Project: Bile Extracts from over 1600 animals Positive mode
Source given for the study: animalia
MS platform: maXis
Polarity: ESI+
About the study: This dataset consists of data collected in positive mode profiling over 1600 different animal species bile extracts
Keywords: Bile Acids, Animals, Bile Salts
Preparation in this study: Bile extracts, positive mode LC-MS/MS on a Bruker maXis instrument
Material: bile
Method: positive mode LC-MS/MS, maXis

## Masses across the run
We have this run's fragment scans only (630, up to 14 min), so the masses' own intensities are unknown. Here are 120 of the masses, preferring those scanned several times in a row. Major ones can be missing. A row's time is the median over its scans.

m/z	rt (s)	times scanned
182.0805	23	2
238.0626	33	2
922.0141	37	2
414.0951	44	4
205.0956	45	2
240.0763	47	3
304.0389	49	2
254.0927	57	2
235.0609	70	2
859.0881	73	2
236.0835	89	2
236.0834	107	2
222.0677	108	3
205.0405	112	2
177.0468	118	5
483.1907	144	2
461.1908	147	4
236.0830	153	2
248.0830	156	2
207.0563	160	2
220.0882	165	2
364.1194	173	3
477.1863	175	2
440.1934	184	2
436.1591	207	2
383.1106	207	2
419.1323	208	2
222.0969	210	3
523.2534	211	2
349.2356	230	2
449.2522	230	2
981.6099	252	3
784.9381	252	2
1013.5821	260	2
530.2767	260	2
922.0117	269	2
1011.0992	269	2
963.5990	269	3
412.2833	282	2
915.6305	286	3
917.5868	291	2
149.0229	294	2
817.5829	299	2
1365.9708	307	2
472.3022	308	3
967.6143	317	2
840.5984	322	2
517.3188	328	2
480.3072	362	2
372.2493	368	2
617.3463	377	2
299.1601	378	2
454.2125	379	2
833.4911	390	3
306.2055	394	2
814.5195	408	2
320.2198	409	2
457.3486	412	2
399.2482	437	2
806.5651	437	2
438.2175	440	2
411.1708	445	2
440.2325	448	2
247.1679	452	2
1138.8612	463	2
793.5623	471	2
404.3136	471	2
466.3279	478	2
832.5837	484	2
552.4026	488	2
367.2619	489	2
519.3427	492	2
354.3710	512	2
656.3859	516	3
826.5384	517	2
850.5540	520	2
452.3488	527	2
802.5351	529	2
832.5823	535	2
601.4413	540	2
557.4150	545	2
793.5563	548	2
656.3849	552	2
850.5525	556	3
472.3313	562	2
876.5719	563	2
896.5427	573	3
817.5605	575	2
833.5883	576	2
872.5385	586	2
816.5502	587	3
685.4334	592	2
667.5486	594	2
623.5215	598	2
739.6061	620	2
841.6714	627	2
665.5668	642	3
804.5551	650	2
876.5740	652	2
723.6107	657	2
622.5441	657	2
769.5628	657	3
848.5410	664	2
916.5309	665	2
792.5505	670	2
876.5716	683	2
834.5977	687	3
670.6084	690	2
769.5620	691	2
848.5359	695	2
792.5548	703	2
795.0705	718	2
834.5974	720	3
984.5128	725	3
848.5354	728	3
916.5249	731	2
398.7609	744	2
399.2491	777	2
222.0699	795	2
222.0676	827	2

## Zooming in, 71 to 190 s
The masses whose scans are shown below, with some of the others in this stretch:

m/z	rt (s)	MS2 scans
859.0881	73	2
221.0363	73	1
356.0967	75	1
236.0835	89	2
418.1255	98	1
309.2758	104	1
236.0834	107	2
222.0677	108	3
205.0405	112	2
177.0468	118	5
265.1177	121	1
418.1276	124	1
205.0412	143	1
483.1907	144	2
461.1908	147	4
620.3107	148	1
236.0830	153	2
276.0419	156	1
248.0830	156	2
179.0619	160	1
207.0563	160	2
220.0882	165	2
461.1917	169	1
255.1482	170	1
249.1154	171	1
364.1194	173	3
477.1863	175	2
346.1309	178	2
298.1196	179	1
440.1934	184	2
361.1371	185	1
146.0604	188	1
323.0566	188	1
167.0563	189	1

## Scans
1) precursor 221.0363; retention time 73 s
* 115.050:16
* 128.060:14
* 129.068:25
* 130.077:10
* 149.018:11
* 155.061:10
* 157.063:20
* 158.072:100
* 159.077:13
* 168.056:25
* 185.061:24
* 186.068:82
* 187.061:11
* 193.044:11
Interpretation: Likely formula C12H9ClO2 ([M+H]+, ion C12H10ClO2+).
Peak assignments: 157.063 C11H9O+

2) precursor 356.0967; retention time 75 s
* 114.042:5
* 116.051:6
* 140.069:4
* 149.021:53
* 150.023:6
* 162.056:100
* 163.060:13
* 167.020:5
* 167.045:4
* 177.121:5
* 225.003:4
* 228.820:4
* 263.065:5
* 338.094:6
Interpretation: Ion formula probably C15H18NO9+.
Peak assignments: 140.069 C7H10NO2+; 162.056 C9H8NO2+; 225.003 C9H5O7+

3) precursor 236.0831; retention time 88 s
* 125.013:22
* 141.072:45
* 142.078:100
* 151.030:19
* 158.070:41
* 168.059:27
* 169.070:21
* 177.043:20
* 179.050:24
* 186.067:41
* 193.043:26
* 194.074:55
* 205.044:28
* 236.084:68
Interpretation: Likely formula C13H14ClNO ([M+H]+, ion C13H15ClNO+).

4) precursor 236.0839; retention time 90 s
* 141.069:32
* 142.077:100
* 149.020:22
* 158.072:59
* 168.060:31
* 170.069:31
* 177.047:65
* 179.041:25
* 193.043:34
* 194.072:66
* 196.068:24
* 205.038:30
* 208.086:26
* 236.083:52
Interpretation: The ion is C13H15ClNO+. This scan alone may not settle the call.

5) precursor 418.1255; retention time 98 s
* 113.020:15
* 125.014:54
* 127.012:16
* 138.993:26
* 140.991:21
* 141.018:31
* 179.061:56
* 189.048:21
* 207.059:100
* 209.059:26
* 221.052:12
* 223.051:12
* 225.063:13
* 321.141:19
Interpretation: Formula candidates: C16H24N3O8S+ 0.10.

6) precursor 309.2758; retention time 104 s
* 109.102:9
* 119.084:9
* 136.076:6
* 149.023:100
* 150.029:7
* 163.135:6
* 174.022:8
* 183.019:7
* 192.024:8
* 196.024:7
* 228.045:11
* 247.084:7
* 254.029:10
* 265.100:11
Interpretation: Fragments with one fitting formula: 109.102 C8H13+.

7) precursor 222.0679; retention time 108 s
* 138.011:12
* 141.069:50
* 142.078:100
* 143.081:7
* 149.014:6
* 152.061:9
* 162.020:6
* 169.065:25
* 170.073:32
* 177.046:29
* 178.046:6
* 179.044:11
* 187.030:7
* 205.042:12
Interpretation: Tentatively Dehydronorketamine, NC1(c2ccccc2Cl)CCC=CC1=O (C12H12ClNO, [M+H]+). Class: Benzene and substituted derivatives.
Peak assignments: 141.069 C11H9+; 149.014 C9H6Cl+; 177.046 C11H10Cl+; 187.030 C12H8Cl+; 205.042 C12H10ClO+
Structure candidates for C12H12ClNO [M+H]+, most likely first: Dehydronorketamine, NC1(c2ccccc2Cl)CCC=CC1=O: 63%; none of these: 37%

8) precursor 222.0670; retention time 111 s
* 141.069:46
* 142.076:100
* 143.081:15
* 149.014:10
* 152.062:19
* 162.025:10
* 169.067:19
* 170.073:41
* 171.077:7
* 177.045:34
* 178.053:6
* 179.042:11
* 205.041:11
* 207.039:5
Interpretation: The ion is C12H13ClNO+. Class: Benzene and substituted derivatives.
Peak assignments: 141.069 C11H9+; 149.014 C9H6Cl+; 177.045 C11H10Cl+; 205.041 C12H10ClO+

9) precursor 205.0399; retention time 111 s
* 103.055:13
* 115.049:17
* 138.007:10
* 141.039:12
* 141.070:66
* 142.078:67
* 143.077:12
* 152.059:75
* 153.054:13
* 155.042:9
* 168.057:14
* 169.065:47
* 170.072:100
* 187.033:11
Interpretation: Elutes with scan 7, and the two masses fit one molecule, C12H12ClNO, as [M+H]+ there and [M+H-NH3]+ here. So this ion is probably C12H10ClO+.
Peak assignments: 103.055 C8H7+; 141.070 C11H9+; 169.065 C12H9O+

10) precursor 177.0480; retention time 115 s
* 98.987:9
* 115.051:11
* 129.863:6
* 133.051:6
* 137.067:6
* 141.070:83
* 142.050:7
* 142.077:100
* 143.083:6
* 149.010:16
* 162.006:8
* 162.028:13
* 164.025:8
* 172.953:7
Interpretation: Fragments with one fitting formula: 141.070 C11H9+.

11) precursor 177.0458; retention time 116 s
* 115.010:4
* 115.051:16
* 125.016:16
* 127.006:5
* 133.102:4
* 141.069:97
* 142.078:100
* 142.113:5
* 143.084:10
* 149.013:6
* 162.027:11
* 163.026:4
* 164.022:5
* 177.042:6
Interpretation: Ion formula probably C11H10Cl+. Possibly formed in the source.
Peak assignments: 125.016 C7H6Cl+; 141.069 C11H9+

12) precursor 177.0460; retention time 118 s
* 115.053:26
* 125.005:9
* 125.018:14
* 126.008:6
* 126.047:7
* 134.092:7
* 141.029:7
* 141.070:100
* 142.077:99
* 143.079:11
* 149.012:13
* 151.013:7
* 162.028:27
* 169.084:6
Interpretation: Ion formula probably C11H10Cl+. Possibly formed in the source.
Peak assignments: 115.053 C9H7+; 141.070 C11H9+

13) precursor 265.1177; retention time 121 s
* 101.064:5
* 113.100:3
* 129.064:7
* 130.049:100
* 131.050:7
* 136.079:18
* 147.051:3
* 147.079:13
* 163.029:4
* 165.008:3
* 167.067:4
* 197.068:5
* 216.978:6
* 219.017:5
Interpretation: Likely Phenylacetylglutamine, NC(=O)CCC(NC(=O)Cc1ccccc1)C(=O)O (C13H16N2O4, [M+H]+). Class: Carboxylic acids and derivatives.
Peak assignments: 129.064 C5H9N2O2+; 130.049 C5H8NO3+ (*C(CCC(N)=O)C(=O)O); 147.079 C10H11O+
Structure candidates for C13H16N2O4 [M+H]+, most likely first: Phenylacetylglutamine, NC(=O)CCC(NC(=O)Cc1ccccc1)C(=O)O: 77%; none of these: 23%

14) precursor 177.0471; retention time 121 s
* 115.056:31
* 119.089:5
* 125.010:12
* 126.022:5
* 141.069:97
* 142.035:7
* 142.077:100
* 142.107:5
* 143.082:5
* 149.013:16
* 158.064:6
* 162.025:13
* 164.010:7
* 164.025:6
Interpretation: Ion formula probably C11H10Cl+. Possibly formed in the source.
Peak assignments: 141.069 C11H9+

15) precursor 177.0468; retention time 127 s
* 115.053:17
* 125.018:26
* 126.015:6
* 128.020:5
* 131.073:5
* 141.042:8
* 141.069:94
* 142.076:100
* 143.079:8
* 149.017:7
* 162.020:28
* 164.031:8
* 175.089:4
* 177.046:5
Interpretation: Formula candidates: C11H10Cl+ 0.39.

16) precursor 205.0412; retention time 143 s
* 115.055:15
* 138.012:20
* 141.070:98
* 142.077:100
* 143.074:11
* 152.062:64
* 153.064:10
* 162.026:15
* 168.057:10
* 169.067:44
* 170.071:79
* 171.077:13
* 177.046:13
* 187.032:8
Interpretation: The ion is C12H10ClO+.
Peak assignments: 115.055 C9H7+; 141.070 C11H9+; 177.046 C11H10Cl+; 187.032 C12H8Cl+
Structure candidates, most likely first: Clc1ccccc1C=Cc1ccco1 as [M+H]+ (in silico): 13%; 1-(7-chloro-1-benzofuran-2-yl)but-3-en-1-ol, C=CCC(O)c1cc2cccc(Cl)c2o1 as [M+H-H2O]+: 9%; 2-[(E)-2-(4-chlorophenyl)ethenyl]furan, Clc1ccc(C=Cc2ccco2)cc1 as [M+H]+: 8%; (7-chloro-1-benzofuran-2-yl)-cyclopropylmethanol, OC(c1cc2cccc(Cl)c2o1)C1CC1 as [M+H-H2O]+: 7%; none of these: 63%

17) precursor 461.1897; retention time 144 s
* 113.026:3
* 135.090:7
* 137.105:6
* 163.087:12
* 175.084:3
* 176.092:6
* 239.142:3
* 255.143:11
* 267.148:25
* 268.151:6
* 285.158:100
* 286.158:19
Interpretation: Neutral losses: C6H8O6 to 285.158.

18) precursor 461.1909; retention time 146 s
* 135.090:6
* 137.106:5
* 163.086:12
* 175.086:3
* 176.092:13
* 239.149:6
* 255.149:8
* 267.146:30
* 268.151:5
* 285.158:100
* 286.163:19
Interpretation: Neutral losses: C6H8O6 to 285.158.

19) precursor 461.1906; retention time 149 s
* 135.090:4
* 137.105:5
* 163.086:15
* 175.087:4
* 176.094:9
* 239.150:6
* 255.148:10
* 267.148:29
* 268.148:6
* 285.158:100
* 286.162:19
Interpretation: Neutral losses: C6H8O6 to 285.158.

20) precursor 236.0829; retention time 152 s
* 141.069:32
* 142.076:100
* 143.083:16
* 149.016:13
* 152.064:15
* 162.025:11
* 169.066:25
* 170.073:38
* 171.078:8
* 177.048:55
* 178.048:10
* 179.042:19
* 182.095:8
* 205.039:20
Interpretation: Likely formula C13H14ClNO ([M+H]+, ion C13H15ClNO+). Class: Benzene and substituted derivatives.
Peak assignments: 141.069 C11H9+; 149.016 C9H6Cl+; 170.073 C9H13ClN+; 177.048 C11H10Cl+; 182.095 C13H12N+; 205.039 C12H10ClO+
Structure candidates for C13H14ClNO [M+H]+, most likely first: 6-(2-chlorophenyl)-6-(methylamino)cyclohex-2-en-1-one, CNC1(c2ccccc2Cl)CCC=CC1=O: 52%; none of these: 48%

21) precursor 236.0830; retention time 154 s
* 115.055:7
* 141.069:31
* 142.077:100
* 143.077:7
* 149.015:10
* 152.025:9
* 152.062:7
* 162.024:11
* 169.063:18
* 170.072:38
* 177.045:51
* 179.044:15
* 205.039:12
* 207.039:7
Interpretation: Likely formula C13H14ClNO ([M+H]+, ion C13H15ClNO+). Class: Benzene and substituted derivatives.
Peak assignments: 115.055 C9H7+; 141.069 C11H9+; 149.015 C9H6Cl+; 152.025 C8H7ClN+; 170.072 C9H13ClN+; 177.045 C11H10Cl+
Structure candidates for C13H14ClNO [M+H]+, most likely first: 6-(2-chlorophenyl)-6-(methylamino)cyclohex-2-en-1-one, CNC1(c2ccccc2Cl)CCC=CC1=O: 52%; none of these: 48%

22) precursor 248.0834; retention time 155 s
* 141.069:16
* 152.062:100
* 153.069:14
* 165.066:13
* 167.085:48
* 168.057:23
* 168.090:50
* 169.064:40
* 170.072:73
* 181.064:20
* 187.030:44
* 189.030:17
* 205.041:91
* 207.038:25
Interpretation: Formula candidates: C14H15ClNO+ 0.25.

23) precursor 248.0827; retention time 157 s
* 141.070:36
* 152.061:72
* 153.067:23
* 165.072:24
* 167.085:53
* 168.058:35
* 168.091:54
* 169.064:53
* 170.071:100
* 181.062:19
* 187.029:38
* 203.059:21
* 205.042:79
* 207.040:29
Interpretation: Formula candidates: C14H15ClNO+ 0.78. Top candidate: [M+H]+ of C14H14ClNO. Assuming C14H15ClNO+: fragments: 205.042 C12H10ClO+, 187.029 C12H8Cl+, 169.064 C12H9O+, 168.058 C9H11ClN+, 167.085 C13H11+, 141.070 C11H9+.

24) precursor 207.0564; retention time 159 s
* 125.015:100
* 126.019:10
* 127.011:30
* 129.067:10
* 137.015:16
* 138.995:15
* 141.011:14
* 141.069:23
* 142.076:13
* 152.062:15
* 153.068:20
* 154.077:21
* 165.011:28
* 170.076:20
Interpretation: Ion formula probably C12H12ClO+.
Peak assignments: 125.015 C7H6Cl+; 137.015 C8H6Cl+; 138.995 C7H4ClO+; 141.011 C7H6ClO+; 141.069 C11H9+; 165.011 C9H6ClO+

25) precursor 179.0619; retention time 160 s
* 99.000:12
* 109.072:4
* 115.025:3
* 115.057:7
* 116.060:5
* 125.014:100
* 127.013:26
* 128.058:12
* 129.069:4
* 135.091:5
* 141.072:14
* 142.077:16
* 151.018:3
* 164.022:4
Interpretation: The ion is C11H12Cl+. Class: Benzene and substituted derivatives. This scan alone may not settle the call.
Peak assignments: 99.000 C5H4Cl+; 125.014 C7H6Cl+

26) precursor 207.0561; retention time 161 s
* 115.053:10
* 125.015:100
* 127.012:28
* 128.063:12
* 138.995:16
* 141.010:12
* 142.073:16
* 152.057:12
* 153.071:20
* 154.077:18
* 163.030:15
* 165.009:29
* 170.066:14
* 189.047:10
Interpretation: The ion is C12H12ClO+. This ion alone may not settle the call.
Peak assignments: 125.015 C7H6Cl+; 138.995 C7H4ClO+; 141.010 C7H6ClO+; 153.071 C12H9+; 163.030 C10H8Cl+; 165.009 C9H6ClO+; 189.047 C12H10Cl+

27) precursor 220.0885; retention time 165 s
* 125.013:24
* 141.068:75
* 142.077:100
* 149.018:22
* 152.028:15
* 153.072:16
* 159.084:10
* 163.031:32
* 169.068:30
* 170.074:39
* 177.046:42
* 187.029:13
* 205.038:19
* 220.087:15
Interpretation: Tentatively Ketamine, CNC1(c2ccccc2Cl)CCCCC1=O or a related isomer (C13H16ClNO, [M+H-H2O]+). This ion alone may not settle the call.
Peak assignments: 141.068 C11H9+; 163.031 C10H8Cl+; 177.046 C11H10Cl+; 220.087 C13H15ClN+ precursor

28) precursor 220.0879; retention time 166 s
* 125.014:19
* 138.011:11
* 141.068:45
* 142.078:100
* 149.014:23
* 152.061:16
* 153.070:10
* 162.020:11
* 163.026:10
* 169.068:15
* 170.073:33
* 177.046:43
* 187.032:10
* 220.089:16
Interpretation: Ion formula probably C13H15ClN+.
Peak assignments: 125.014 C7H6Cl+; 138.011 C7H5ClN+; 149.014 C9H6Cl+; 170.073 C9H13ClN+; 177.046 C11H10Cl+; 220.089 C13H15ClN+ precursor
Structure candidates, most likely first: CN1CCC2=C(Cc3ccc(Cl)cc32)C1 as [M+H]+ (in silico): 14%; Ketamine, CNC1(c2ccccc2Cl)CCCCC1=O as [M+H-H2O]+: 4%; none of these: 82%

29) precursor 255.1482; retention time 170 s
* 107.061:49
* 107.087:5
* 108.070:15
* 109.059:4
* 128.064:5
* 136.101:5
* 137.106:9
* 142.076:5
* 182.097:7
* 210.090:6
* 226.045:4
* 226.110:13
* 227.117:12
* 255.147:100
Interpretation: Likely formula C16H18N2O ([M+H]+, ion C16H19N2O+).
Peak assignments: 107.061 C6H7N2+; 137.106 C8H13N2+; 182.097 C13H12N+; 210.090 C14H12NO+; 227.117 C14H15N2O+; 255.147 C16H19N2O+ precursor

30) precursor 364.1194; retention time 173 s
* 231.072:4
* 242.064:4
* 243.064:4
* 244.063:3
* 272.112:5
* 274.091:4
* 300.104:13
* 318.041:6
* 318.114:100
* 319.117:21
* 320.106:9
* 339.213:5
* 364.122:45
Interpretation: Neutral losses: CH2O2 to 318.114, CH2O2 + H2O to 300.104.

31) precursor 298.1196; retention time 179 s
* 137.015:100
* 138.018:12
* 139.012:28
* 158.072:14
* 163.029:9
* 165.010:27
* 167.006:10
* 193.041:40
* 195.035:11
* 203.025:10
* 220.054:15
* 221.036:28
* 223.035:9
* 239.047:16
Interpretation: Formula candidates: C14H21NO4P+ 0.38. Neutral losses: C3H9N to 239.047.

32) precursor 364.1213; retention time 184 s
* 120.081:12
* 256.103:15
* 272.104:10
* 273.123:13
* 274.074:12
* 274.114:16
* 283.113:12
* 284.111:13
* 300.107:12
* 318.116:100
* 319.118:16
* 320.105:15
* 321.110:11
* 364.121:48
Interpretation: Neutral losses: CH2O2 to 318.116, CH2O2 + H2O to 300.107. Fragments with one fitting formula: 120.081 C8H10N+.

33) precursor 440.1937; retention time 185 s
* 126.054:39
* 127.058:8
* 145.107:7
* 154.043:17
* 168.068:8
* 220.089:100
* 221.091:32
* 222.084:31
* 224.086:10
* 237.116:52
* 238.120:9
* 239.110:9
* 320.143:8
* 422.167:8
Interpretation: Neutral losses: C8H13NO5 to 237.116. Fragments with one fitting formula: 145.107 C5H13N4O+.

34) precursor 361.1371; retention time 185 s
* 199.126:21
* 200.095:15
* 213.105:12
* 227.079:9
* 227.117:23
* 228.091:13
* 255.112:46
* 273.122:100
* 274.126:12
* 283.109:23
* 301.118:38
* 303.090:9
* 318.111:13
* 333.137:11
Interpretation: Likely formula C18H20N2O6 ([M+H]+, ion C18H21N2O6+).
Peak assignments: 227.079 C13H11N2O2+; 227.117 C14H15N2O+; 255.112 C15H15N2O2+; 273.122 C15H17N2O3+; 301.118 C16H17N2O4+

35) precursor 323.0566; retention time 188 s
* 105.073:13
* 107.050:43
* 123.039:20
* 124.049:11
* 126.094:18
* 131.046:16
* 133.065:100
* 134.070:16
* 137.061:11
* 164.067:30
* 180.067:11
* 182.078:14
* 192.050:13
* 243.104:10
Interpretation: Ion formula probably C15H15O6S+.

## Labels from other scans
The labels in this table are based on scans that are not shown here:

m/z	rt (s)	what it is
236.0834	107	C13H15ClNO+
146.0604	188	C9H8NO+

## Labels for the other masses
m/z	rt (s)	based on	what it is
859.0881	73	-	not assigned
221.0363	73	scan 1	probably C12H9ClO2 [M+H]+
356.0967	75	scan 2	tentatively C15H18NO9+
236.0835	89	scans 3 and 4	probably C13H14ClNO [M+H]+
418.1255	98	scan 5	not assigned
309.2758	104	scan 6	not assigned
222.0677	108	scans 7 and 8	tentatively Dehydronorketamine, C12H12ClNO [M+H]+
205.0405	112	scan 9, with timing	probably [M+H-NH3]+ of the molecule that gives 222.0677 (tentatively Dehydronorketamine)
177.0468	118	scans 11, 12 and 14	tentatively C11H10Cl+
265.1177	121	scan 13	likely Phenylacetylglutamine, C13H16N2O4 [M+H]+
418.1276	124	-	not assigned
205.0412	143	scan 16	C12H10ClO+
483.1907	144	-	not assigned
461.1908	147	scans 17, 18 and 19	not assigned
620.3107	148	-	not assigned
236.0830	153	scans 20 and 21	probably C13H14ClNO [M+H]+
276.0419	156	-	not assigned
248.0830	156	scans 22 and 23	not assigned
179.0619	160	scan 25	probably C11H12Cl+
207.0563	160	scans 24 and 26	tentatively C12H12ClO+
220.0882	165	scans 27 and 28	tentatively Ketamine or an isomer, C13H16ClNO [M+H-H2O]+
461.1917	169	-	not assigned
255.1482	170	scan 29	probably C16H18N2O [M+H]+
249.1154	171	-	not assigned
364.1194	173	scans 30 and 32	not assigned
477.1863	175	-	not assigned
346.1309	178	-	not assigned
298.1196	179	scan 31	not assigned
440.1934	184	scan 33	not assigned
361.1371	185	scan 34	probably C18H20N2O6 [M+H]+
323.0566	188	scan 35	tentatively C15H15O6S+
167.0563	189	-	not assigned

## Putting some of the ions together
- At 108 s, 2 masses probably come from one molecule, tentatively Dehydronorketamine (C12H12ClNO): 222.0677 [M+H]+ and 205.0405 [M+H-NH3]+.